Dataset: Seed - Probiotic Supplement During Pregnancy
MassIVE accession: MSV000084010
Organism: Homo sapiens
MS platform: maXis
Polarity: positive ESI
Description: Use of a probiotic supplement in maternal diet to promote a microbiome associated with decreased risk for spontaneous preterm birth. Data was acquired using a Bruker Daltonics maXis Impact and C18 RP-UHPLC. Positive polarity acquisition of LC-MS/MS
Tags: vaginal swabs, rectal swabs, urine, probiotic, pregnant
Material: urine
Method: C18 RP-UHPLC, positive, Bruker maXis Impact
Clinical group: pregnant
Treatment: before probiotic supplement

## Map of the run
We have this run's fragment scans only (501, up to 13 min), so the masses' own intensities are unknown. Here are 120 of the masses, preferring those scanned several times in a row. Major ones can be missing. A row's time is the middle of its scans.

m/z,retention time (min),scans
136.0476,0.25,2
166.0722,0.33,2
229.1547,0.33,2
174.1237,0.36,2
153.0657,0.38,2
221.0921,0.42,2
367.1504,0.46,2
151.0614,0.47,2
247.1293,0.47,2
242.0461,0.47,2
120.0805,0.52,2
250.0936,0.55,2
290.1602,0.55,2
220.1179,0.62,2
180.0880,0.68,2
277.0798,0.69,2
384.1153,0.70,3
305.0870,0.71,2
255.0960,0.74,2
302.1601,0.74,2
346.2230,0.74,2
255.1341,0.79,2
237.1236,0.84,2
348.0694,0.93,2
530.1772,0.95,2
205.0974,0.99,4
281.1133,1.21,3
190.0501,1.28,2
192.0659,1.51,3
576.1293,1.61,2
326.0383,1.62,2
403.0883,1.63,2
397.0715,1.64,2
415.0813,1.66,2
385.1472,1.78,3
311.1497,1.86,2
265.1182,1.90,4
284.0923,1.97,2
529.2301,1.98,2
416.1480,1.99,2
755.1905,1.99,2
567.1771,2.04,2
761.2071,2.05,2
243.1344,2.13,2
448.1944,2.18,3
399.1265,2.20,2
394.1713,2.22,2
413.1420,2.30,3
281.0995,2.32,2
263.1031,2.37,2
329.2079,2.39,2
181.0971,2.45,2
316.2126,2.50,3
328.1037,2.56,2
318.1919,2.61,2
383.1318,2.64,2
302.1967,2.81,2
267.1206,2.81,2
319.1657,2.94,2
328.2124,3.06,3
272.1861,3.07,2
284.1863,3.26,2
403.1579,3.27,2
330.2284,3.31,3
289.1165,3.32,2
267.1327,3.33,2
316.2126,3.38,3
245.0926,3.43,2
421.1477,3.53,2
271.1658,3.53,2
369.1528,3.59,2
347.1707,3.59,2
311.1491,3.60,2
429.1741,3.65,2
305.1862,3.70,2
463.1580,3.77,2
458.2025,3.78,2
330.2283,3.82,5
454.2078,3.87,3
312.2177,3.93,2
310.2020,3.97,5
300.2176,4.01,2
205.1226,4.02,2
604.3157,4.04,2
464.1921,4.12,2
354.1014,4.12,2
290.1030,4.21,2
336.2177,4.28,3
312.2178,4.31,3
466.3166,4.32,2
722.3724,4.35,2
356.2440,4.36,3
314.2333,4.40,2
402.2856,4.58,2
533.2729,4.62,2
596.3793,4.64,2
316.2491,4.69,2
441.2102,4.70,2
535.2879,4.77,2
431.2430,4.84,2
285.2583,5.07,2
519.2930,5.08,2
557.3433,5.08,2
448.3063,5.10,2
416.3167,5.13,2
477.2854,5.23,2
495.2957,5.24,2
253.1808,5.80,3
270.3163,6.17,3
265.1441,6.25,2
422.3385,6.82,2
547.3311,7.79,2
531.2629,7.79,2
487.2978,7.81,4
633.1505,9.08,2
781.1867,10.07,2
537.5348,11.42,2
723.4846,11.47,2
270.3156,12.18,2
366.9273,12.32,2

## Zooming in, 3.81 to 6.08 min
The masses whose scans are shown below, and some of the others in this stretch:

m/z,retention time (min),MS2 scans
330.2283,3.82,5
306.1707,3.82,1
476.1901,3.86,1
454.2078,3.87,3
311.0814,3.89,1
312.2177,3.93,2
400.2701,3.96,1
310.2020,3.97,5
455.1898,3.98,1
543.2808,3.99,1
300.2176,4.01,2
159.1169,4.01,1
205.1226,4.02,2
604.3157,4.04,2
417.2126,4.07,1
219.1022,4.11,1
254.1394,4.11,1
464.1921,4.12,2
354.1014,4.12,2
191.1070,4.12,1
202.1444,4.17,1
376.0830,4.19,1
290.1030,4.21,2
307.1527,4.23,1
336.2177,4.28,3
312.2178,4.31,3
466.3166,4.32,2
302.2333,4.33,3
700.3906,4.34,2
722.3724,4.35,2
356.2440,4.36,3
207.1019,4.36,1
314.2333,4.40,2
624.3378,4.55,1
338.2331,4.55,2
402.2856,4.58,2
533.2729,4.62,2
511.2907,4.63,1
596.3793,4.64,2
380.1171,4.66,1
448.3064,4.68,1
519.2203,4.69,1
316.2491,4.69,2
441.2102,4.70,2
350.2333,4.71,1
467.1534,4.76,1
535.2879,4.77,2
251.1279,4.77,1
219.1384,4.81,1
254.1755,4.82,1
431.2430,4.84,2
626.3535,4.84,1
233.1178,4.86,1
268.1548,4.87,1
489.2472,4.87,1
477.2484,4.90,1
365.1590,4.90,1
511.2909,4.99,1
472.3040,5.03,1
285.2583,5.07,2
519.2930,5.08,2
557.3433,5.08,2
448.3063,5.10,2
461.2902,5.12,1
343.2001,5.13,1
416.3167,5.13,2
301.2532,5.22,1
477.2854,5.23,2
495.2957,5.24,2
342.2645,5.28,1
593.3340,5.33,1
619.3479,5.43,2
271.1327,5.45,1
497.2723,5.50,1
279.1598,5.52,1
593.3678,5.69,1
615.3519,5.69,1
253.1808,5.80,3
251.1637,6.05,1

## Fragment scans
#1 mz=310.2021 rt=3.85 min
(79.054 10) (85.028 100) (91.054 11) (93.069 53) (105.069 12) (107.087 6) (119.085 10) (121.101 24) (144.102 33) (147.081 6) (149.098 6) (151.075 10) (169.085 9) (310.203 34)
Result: A weak lead: CAR 10:3, C17H27NO4, [M+H]+. Estimated probability 0.52.
Assigned peaks:
m/z 79.054 C6H7+
m/z 85.028 C4H5O2+
m/z 91.054 C7H7+
m/z 93.069 C7H9+
m/z 105.069 C8H9+
m/z 119.085 C9H11+
m/z 121.101 C9H13+
m/z 144.102 C7H14NO2+
m/z 147.081 C10H11O+
m/z 151.075 C9H11O2+
m/z 169.085 C9H13O3+
m/z 310.203 C17H28NO4+ (precursor)

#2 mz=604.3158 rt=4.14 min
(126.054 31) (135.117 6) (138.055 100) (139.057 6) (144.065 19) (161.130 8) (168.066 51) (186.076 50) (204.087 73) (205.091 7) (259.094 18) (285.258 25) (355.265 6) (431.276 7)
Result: Fragments with one fitting formula: 144.065 C6H10NO3+, 138.055 C7H8NO2+, 135.117 C10H15+. No formula scored well. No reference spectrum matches.

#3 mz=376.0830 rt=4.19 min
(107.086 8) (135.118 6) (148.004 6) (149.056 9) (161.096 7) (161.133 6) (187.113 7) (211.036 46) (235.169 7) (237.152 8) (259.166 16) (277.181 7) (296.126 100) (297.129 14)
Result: C16H19NNaO6S+; most likely C16H19NO6S as [M+Na]+. No structure assigned. Another ion of the same compound would help confirm this. Estimated probability 0.93.
Assigned peaks:
m/z 107.086 C8H11+
m/z 148.004 C2H7NNaO3S+
m/z 161.096 C11H13O+
m/z 161.133 C12H17+
m/z 211.036 C11H8NaO3+
m/z 296.126 C16H19NNaO3+ (loss of SO3)

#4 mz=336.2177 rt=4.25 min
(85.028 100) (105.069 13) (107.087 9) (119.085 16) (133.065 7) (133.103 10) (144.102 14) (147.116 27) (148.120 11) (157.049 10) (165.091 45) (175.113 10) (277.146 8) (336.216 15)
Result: A weak lead: CAR 12:4, C19H29NO4, [M+H]+. Estimated probability 0.60.
Assigned peaks:
m/z 85.028 C4H5O2+
m/z 105.069 C8H9+
m/z 119.085 C9H11+
m/z 133.065 C9H9O+
m/z 144.102 C7H14NO2+
m/z 147.116 C11H15+
m/z 157.049 C7H9O4+
m/z 165.091 C10H13O2+
m/z 336.216 C19H30NO4+ (precursor)

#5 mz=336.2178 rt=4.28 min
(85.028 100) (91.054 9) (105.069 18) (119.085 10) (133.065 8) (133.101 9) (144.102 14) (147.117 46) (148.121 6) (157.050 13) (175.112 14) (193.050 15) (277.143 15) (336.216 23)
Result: A weak lead: CAR 12:4, C19H29NO4, [M+H]+. Estimated probability 0.62.
Assigned peaks:
m/z 85.028 C4H5O2+
m/z 91.054 C7H7+
m/z 105.069 C8H9+
m/z 119.085 C9H11+
m/z 133.065 C9H9O+
m/z 133.101 C10H13+
m/z 144.102 C7H14NO2+
m/z 147.117 C11H15+
m/z 157.050 C7H9O4+
m/z 175.112 C12H15O+
m/z 277.143 C16H21O4+ (loss of C3H9N)
m/z 336.216 C19H30NO4+ (precursor)

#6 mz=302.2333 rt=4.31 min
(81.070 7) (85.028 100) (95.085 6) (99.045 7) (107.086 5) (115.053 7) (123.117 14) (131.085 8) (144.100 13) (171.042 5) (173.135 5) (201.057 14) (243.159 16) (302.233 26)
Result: Best ion formula, uncertain: C16H32NO4+. Estimated probability 0.86.
Assigned peaks:
m/z 81.070 C6H9+
m/z 85.028 C4H5O2+
m/z 95.085 C7H11+
m/z 99.045 C5H7O2+
m/z 107.086 C8H11+
m/z 123.117 C9H15+
m/z 131.085 C10H11+
m/z 243.159 C13H23O4+ (loss of C3H9N)
m/z 302.233 C16H32NO4+ (precursor)

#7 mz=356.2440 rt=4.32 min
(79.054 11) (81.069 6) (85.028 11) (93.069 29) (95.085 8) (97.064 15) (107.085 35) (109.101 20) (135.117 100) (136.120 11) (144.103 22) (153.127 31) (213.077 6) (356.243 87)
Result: C19H34NO5+; most likely C19H33NO5 as [M+H]+. No structure assigned. Estimated probability 0.71.
Assigned peaks:
m/z 79.054 C6H7+
m/z 81.069 C6H9+
m/z 85.028 C4H5O2+
m/z 93.069 C7H9+
m/z 95.085 C7H11+
m/z 97.064 C6H9O+
m/z 107.085 C8H11+
m/z 109.101 C8H13+
m/z 135.117 C10H15+
m/z 144.103 C7H14NO2+
m/z 153.127 C10H17O+
m/z 356.243 C19H34NO5+ (precursor)

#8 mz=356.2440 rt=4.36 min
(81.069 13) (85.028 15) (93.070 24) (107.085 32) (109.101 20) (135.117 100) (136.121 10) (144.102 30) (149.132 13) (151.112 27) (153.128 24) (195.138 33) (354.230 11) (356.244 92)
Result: C19H34NO5+; most likely C19H33NO5 as [M+H]+. No structure assigned. Estimated probability 0.75.
Assigned peaks:
m/z 81.069 C6H9+
m/z 85.028 C4H5O2+
m/z 93.070 C7H9+
m/z 107.085 C8H11+
m/z 109.101 C8H13+
m/z 135.117 C10H15+
m/z 144.102 C7H14NO2+
m/z 149.132 C11H17+
m/z 151.112 C10H15O+
m/z 195.138 C12H19O2+
m/z 356.244 C19H34NO5+ (precursor)

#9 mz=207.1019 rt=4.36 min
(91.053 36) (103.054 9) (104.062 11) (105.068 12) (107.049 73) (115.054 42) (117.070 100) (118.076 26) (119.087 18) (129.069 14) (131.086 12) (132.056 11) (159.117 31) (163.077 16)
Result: The ion is C12H15O3+. Estimated probability 1.00.
Assigned peaks:
m/z 91.053 C7H7+
m/z 103.054 C8H7+
m/z 104.062 C8H8+•
m/z 107.049 C7H7O+
m/z 115.054 C9H7+ (loss of C3H8O3)
m/z 117.070 C9H9+ (loss of C3H6O3)
m/z 129.069 C10H9+ (loss of C2H6O3)
m/z 131.086 C10H11+ (loss of C2H4O3)
m/z 132.056 C9H8O+•

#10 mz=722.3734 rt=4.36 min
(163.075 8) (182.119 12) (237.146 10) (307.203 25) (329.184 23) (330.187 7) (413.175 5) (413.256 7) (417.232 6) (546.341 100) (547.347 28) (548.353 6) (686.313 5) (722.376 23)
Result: Best ion formula, uncertain: C35H57NNaO13+. Estimated probability 0.53.
Assigned peaks:
m/z 163.075 C10H11O2+
m/z 237.146 C12H22NaO3+
m/z 307.203 C20H28NaO+
m/z 329.184 C16H27NO6+•
m/z 417.232 C17H37O11+
m/z 722.376 C35H57NNaO13+ (precursor)

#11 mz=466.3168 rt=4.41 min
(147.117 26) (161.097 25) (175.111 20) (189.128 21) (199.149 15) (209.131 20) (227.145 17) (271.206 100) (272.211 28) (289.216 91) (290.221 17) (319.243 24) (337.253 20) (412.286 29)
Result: Best ion formula, uncertain: C26H44NO6+. Estimated probability 0.76.
Assigned peaks:
m/z 147.117 C11H15+
m/z 175.111 C12H15O+
m/z 189.128 C13H17O+
m/z 209.131 C16H17+
m/z 271.206 C19H27O+
m/z 289.216 C19H29O2+
m/z 337.253 C24H33O+

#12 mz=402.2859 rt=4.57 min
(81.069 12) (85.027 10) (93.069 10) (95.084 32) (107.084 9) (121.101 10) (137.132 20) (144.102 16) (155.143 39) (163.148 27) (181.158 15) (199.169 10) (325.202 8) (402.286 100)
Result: C21H40NO6+; most likely C21H39NO6 as [M+H]+. No structure assigned. Estimated probability 0.89.
Assigned peaks:
m/z 81.069 C6H9+
m/z 121.101 C9H13+
m/z 137.132 C10H17+
m/z 144.102 C7H14NO2+
m/z 155.143 C10H19O+
m/z 163.148 C12H19+
m/z 181.158 C12H21O+
m/z 199.169 C12H23O2+
m/z 402.286 C21H40NO6+ (precursor)

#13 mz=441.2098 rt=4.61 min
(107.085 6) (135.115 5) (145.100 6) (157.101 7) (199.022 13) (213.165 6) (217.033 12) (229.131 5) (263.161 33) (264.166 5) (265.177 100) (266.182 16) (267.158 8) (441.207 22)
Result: C20H34NaO9+; most likely C20H34O9 as [M+Na]+. No structure assigned. Estimated probability 0.87.
Assigned peaks:
m/z 107.085 C8H11+
m/z 157.101 C12H13+
m/z 199.022 C6H8NaO6+
m/z 263.161 C14H24NaO3+
m/z 265.177 C14H26NaO3+
m/z 267.158 C15H23O4+
m/z 441.207 C20H34NaO9+ (precursor)

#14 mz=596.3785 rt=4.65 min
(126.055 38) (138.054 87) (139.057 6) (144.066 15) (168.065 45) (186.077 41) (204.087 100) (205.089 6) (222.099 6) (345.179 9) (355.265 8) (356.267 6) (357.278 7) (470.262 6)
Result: [M+H]+ of C32H53NO9; a weak lead is CC(=O)NC1C(OC2CC3C4CCC(C(C)CCC(=O)O)C4(C)CCC3C3(C)CCC(O)CC23)OC(CO)C(O)C1O or something close to it. Estimated probability 0.52. Likely class: Steroids and steroid derivatives.
Assigned peaks:
m/z 126.055 C6H8NO2+
m/z 138.054 C7H8NO2+
m/z 144.066 C6H10NO3+
m/z 168.065 C8H10NO3+
m/z 204.087 C8H14NO5+
m/z 357.278 C24H37O2+
Candidates for C32H53NO9 [M+H]+, with the chance of each:
CC(=O)NC1C(OC2CC3C4CCC(C(C)CCC(=O)O)C4(C)CCC3C3(C)CCC(O)CC23)OC(CO)C(O)C1O: 0.11
CC(=O)NC1C(OC2CCC3(C)C(C2)CC(O)C2C3CCC3(C)C(C(C)CCC(=O)O)CCC23)OC(CO)C(O)C1O: 0.08
CC(=O)NC1C(OC2CC3CC(O)CCC3(C)C3CCC4(C)C(C(C)CCC(=O)O)CCC4C23)OC(CO)C(O)C1O: 0.05
CC(=O)NC1C(OC2CCC3(C)C(CCC4C3CC(O)C3(C)C(C(C)CCC(=O)O)CCC43)C2)OC(CO)C(O)C1O: 0.05
CC(=O)NC1C(OC2CCC3(C)C(C2)C(O)CC2C4CCC(C(C)CCC(=O)O)C4(C)CCC23)OC(CO)C(O)C1O: 0.04
something else: 0.67

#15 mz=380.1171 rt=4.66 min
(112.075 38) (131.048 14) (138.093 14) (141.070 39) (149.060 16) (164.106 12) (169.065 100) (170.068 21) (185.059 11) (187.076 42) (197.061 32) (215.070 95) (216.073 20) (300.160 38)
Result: C18H22NO6S+; most likely C18H21NO6S as [M+H]+. No structure assigned. Estimated probability 0.92.
Assigned peaks:
m/z 112.075 C6H10NO+
m/z 131.048 C9H7O+
m/z 141.070 C11H9+
m/z 149.060 C9H9O2+
m/z 164.106 C10H14NO+
m/z 169.065 C12H9O+
m/z 185.059 C12H9O2+
m/z 187.076 C12H11O2+
m/z 215.070 C13H11O3+
m/z 300.160 C18H22NO3+ (loss of SO3)

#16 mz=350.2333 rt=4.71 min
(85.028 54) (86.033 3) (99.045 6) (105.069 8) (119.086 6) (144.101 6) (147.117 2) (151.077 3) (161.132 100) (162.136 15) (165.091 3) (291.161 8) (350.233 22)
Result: The ion is C20H32NO4+. Estimated probability 1.00. Likely class: Fatty Acyls.
Assigned peaks:
m/z 85.028 C4H5O2+
m/z 99.045 C5H7O2+
m/z 105.069 C8H9+
m/z 119.086 C9H11+
m/z 144.101 C7H14NO2+
m/z 161.132 C12H17+
m/z 350.233 C20H32NO4+ (precursor)

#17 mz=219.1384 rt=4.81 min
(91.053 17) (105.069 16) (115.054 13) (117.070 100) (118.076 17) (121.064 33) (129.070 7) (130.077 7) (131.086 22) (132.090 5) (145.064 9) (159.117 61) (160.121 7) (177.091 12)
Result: The ion is C14H19O2+. Estimated probability 1.00.
Assigned peaks:
m/z 91.053 C7H7+
m/z 105.069 C8H9+
m/z 115.054 C9H7+
m/z 117.070 C9H9+
m/z 121.064 C8H9O+ (loss of C6H10O)
m/z 129.070 C10H9+ (loss of C4H10O2)
m/z 131.086 C10H11+ (loss of C4H8O2)
m/z 145.064 C10H9O+ (loss of C4H10O)
m/z 159.117 C12H15+ (loss of C2H4O2)
m/z 177.091 C11H13O2+ (loss of C3H6)
Candidates for C14H18O2 [M+H]+, with the chance of each:
methyl (2R)-2-[4-(2-methylprop-1-enyl)phenyl]propanoate, COC(=O)C(C)c1ccc(C=C(C)C)cc1: 0.17
something else: 0.83

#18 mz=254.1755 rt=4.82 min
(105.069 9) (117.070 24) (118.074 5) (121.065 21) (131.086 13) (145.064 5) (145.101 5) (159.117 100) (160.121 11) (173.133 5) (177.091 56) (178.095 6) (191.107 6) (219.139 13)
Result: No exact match. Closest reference: 2-Hydroxyibuprofen, CC(C(=O)O)c1ccc(CC(C)(C)O)cc1 ([M+NH4]+ 240.1594), shifted by +14.0157 (+CH2). Likely C14H20O3, observed as [M+NH4]+. The scaffold is a hypothesis.
Assigned peaks:
m/z 105.069 C8H9+
m/z 117.070 C9H9+
m/z 121.065 C8H9O+
m/z 131.086 C10H11+
m/z 145.101 C11H13+
m/z 159.117 C12H15+
m/z 173.133 C13H17+
m/z 177.091 C11H13O2+

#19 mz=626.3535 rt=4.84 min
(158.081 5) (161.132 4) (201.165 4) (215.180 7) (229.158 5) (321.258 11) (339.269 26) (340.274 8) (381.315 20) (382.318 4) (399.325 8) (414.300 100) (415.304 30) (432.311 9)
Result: Level 3: related to the [M+H]+ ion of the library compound, CC(CCC(=O)O)C1CCC2C3CCC4CC(OC5OC(C(=O)O)C(O)C(O)C5O)CCC4(C)C3CC(O)C12C, with +C2H3NO (+57.0215 Da). Formula C32H51NO11, [M+H]+. The scaffold is a hypothesis.
Assigned peaks:
m/z 161.132 C12H17+
m/z 215.180 C16H23+
m/z 229.158 C16H21O+
m/z 321.258 C24H33+
m/z 339.269 C24H35O+
m/z 414.300 C26H40NO3+

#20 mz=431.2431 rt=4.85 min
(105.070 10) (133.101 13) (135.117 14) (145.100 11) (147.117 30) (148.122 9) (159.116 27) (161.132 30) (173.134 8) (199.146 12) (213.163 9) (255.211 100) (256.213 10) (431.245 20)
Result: [M+H-2H2O]+ of C25H38O8; probably Androsterone glucuronide, CC12CCC3C(CCC4CC(OC5OC(C(=O)O)C(O)C(O)C5O)CCC43C)C1CCC2=O or a near isomer. Estimated probability 0.80. Likely class: Steroids and steroid derivatives.
Assigned peaks:
m/z 105.070 C8H9+
m/z 133.101 C10H13+
m/z 135.117 C10H15+
m/z 145.100 C11H13+
m/z 147.117 C11H15+
m/z 159.116 C12H15+
m/z 161.132 C12H17+
m/z 213.163 C16H21+
m/z 255.211 C19H27+
m/z 431.245 C25H35O6+ (precursor)

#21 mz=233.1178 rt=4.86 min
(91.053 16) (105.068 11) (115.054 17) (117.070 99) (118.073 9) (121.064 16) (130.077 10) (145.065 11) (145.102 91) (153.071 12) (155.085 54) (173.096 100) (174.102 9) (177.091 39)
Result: The ion is C14H17O3+. Estimated probability 1.00.
Assigned peaks:
m/z 91.053 C7H7+
m/z 115.054 C9H7+
m/z 117.070 C9H9+
m/z 121.064 C8H9O+
m/z 145.065 C10H9O+ (loss of C4H8O2)
m/z 145.102 C11H13+ (loss of C3H4O3)
m/z 155.085 C12H11+ (loss of C2H6O3)
m/z 173.096 C12H13O+ (loss of C2H4O2)
m/z 177.091 C11H13O2+ (loss of C3H4O)

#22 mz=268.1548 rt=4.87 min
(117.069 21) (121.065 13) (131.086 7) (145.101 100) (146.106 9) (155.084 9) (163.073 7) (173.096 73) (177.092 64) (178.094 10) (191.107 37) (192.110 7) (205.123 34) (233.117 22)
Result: Best ion formula, uncertain: C14H22NO4+. Another ion of the same compound would help confirm this. Estimated probability 0.68.
Assigned peaks:
m/z 117.069 C9H9+
m/z 121.065 C8H9O+
m/z 145.101 C11H13+
m/z 173.096 C12H13O+
m/z 233.117 C14H17O3+ (loss of H2O + NH3)

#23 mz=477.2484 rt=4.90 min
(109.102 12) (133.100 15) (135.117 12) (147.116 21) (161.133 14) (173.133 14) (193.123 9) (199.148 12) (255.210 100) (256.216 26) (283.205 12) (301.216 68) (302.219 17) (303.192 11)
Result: Precursor loses C6H8O6 to 301.216. Fragments with one fitting formula: 147.116 C11H15+, 135.117 C10H15+. No formula scored well. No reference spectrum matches.

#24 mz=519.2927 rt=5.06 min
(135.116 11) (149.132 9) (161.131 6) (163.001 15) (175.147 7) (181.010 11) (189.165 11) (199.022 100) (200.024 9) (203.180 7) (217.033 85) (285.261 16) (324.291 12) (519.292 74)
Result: The ion is C27H44NaO8+.

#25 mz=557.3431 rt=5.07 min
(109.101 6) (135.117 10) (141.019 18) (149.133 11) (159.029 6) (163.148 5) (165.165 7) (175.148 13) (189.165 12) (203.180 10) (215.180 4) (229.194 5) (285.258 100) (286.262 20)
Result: C28H49N2O9+; most likely C28H45NO9 as [M+NH4]+. No structure assigned.

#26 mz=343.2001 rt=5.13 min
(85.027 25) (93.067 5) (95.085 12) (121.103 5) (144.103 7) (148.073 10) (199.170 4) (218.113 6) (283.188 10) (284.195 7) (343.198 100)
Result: Best ion formula, uncertain: C18H28N2NaO3+. Estimated probability 0.55.
Assigned peaks:
m/z 85.027 C2H6NaO2+
m/z 95.085 C7H11+
m/z 148.073 C7H11NNaO+
m/z 343.198 C18H28N2NaO3+ (precursor)

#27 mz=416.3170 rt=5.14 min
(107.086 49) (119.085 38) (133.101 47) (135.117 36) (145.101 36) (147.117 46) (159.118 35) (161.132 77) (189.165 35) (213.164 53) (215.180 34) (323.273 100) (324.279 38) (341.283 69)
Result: [M+H-H2O]+ of C26H43NO4; probably Glycolithocholic acid, CC(CCC(=O)NCC(=O)O)C1CCC2C3CCC4CC(O)CCC4(C)C3CCC12C or a near isomer. Estimated probability 0.88. Likely class: Steroids and steroid derivatives.
Assigned peaks:
m/z 107.086 C8H11+
m/z 119.085 C9H11+
m/z 133.101 C10H13+
m/z 135.117 C10H15+
m/z 145.101 C11H13+
m/z 147.117 C11H15+
m/z 159.118 C12H15+
m/z 161.132 C12H17+
m/z 213.164 C16H21+
m/z 215.180 C16H23+
m/z 323.273 C24H35+ (loss of C2H7NO3)
m/z 341.283 C24H37O+ (loss of C2H5NO2)
Candidates, with the chance of each:
Glycolithocholic acid, CC(CCC(=O)NCC(=O)O)C1CCC2C3CCC4CC(O)CCC4(C)C3CCC12C as [M+H-H2O]+: 0.31
CC(CCC(=O)NCC(=O)O)C1CCC2C3CCC4CC=CCC4(C)C3CCC12C as [M+H]+ (in silico): 0.03
something else: 0.66

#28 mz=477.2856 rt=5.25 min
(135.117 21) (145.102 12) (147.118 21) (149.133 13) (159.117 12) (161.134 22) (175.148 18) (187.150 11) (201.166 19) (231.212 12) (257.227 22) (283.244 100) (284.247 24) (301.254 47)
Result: Best ion formula, uncertain: C27H41O7+. Another ion of the same compound would help confirm this.

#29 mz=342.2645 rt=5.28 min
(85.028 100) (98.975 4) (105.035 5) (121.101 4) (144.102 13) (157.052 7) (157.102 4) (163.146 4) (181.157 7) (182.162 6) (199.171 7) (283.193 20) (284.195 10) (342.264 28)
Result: The ion is C19H36NO4+. Estimated probability 0.98. Likely class: Fatty Acyls. This scan alone may not settle the call.
Assigned peaks:
m/z 85.028 C4H5O2+
m/z 144.102 C7H14NO2+
m/z 342.264 C19H36NO4+ (precursor)

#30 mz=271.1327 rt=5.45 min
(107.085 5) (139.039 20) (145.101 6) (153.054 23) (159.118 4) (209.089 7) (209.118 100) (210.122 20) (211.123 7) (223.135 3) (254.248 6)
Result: Fragments with one fitting formula: 153.054 C8H9O3+, 145.101 C11H13+, 139.039 C7H7O3+. No formula scored well. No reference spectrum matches.

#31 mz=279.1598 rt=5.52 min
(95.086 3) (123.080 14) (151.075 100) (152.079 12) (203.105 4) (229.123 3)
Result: The ion is C16H23O4+. Estimated probability 1.00. Likely class: Benzopyrans.
Assigned peaks:
m/z 123.080 C8H11O+
m/z 151.075 C9H11O2+

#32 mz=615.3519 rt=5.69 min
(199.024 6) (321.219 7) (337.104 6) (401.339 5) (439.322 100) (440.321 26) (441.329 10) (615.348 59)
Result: Best ion formula, uncertain: C33H52NaO9+. Another ion of the same compound would help confirm this.

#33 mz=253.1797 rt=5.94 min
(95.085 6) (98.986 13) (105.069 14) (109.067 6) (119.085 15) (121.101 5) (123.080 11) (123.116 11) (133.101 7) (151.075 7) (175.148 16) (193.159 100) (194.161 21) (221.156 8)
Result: C15H25O3+; most likely C15H24O3 as [M+H]+. No structure assigned. Estimated probability 0.95.
Assigned peaks:
m/z 95.085 C7H11+
m/z 105.069 C8H9+
m/z 119.085 C9H11+
m/z 121.101 C9H13+
m/z 123.080 C8H11O+
m/z 123.116 C9H15+
m/z 133.101 C10H13+
m/z 151.075 C9H11O2+
m/z 175.148 C13H19+ (loss of C2H6O3)
m/z 193.159 C13H21O+ (loss of C2H4O2)

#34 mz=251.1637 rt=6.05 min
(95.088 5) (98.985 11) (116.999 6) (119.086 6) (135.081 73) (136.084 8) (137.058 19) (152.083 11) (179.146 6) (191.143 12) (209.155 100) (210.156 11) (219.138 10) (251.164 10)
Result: Fragments with one fitting formula: 135.081 C9H11O+, 119.086 C9H11+. No formula scored well. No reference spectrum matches.

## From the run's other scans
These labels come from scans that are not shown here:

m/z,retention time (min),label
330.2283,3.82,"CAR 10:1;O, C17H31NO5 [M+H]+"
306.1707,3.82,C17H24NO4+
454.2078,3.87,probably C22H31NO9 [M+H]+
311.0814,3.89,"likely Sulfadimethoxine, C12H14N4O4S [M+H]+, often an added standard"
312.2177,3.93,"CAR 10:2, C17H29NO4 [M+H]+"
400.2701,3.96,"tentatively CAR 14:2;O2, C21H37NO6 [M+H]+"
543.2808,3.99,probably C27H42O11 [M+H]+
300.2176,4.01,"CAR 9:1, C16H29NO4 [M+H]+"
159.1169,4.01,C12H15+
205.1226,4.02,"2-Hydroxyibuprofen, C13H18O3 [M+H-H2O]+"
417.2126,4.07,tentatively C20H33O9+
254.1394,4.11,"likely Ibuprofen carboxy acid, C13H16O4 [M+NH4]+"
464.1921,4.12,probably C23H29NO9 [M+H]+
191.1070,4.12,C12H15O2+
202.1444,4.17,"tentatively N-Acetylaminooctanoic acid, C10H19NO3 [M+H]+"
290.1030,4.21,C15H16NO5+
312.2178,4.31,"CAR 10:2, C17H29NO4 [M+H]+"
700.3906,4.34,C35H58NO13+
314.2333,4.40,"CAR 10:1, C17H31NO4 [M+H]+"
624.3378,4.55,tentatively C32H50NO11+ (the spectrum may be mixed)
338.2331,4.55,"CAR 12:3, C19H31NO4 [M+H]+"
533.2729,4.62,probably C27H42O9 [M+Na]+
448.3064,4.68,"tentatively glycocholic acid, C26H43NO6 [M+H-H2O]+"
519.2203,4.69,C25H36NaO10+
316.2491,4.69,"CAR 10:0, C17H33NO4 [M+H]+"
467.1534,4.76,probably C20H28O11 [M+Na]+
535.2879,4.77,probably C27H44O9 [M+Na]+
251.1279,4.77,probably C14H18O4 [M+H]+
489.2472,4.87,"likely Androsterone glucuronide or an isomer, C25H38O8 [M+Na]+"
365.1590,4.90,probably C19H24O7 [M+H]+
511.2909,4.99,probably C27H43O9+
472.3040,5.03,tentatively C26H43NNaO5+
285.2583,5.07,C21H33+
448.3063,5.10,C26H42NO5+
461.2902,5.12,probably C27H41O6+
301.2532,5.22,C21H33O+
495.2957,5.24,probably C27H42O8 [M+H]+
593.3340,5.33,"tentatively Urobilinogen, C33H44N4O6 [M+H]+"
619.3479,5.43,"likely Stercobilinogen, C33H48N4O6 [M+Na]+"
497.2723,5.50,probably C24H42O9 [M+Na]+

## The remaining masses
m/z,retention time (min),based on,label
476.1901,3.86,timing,probably [M+Na]+ of the molecule that gives 454.2078 (C22H31NO9)
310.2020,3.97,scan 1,"tentatively CAR 10:3, C17H27NO4 [M+H]+"
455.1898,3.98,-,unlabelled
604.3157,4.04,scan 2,unlabelled
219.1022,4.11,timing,probably [M+H-H2O]+ of the molecule that gives 254.1394 (likely Ibuprofen carboxy acid)
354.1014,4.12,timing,probably [M+H]+ of the molecule that gives 376.0830 (C16H19NO6S)
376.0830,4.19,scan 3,probably C16H19NO6S [M+Na]+
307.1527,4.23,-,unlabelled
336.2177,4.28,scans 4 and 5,"tentatively CAR 12:4, C19H29NO4 [M+H]+"
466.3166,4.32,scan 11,tentatively C26H44NO6+
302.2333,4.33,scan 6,tentatively C16H32NO4+
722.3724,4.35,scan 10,tentatively C35H57NNaO13+
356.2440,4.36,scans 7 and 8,probably C19H33NO5 [M+H]+
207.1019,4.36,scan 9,C12H15O3+
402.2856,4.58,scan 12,probably C21H39NO6 [M+H]+
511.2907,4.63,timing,probably [M+H]+ of the molecule that gives 533.2729 (C27H42O9)
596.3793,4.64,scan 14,"tentatively CC(=O)NC1C(OC2CC3C4CCC(C(C)CCC(=O)O)C4(C)CCC3C3(C)CCC(O)CC23)OC(CO)C(O)C1O or an isomer, C32H53NO9 [M+H]+"
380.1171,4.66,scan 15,probably C18H21NO6S [M+H]+
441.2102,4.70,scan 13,probably C20H34O9 [M+Na]+
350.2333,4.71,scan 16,C20H32NO4+
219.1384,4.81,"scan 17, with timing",probably [M+H-H2O]+ of the molecule that gives 254.1755 (C14H20O3)
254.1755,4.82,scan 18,probably C14H20O3 [M+NH4]+
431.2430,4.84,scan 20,"likely Androsterone glucuronide or an isomer, C25H38O8 [M+H-2H2O]+"
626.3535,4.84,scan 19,probably C32H51NO11 [M+H]+
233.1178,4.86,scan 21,C14H17O3+
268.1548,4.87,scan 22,tentatively C14H22NO4+
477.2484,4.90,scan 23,unlabelled
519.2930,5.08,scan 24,probably C27H44NaO8+
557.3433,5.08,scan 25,probably C28H45NO9 [M+NH4]+
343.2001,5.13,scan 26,tentatively C18H28N2NaO3+
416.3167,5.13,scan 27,"likely Glycolithocholic acid or an isomer, C26H43NO4 [M+H-H2O]+"
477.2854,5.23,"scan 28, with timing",probably [M+H-H2O]+ of the molecule that gives 495.2957 (C27H42O8)
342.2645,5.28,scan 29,probably C19H36NO4+
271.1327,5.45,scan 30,unlabelled
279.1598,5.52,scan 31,C16H23O4+
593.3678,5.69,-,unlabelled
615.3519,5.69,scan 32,tentatively C33H52NaO9+
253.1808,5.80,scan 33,probably C15H24O3 [M+H]+
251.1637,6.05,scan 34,unlabelled

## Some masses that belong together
- At 3.87 min, 2 masses probably come from one molecule, C22H31NO9: 454.2078 [M+H]+ and 476.1901 [M+Na]+.
- At 4.11 min, 2 masses probably come from one molecule, likely Ibuprofen carboxy acid (C13H16O4): 254.1394 [M+NH4]+ and 219.1022 [M+H-H2O]+.
- At 4.19 min, 2 masses probably come from one molecule, C16H19NO6S: 376.0830 [M+Na]+ and 354.1014 [M+H]+.
- At 4.62 min, 2 masses probably come from one molecule, C27H42O9: 533.2729 [M+Na]+ and 511.2907 [M+H]+.
- At 4.82 min, 2 masses probably come from one molecule, C14H20O3: 254.1755 [M+NH4]+ and 219.1384 [M+H-H2O]+.
- At 5.24 min, 2 masses probably come from one molecule, C27H42O8: 495.2957 [M+H]+ and 477.2854 [M+H-H2O]+.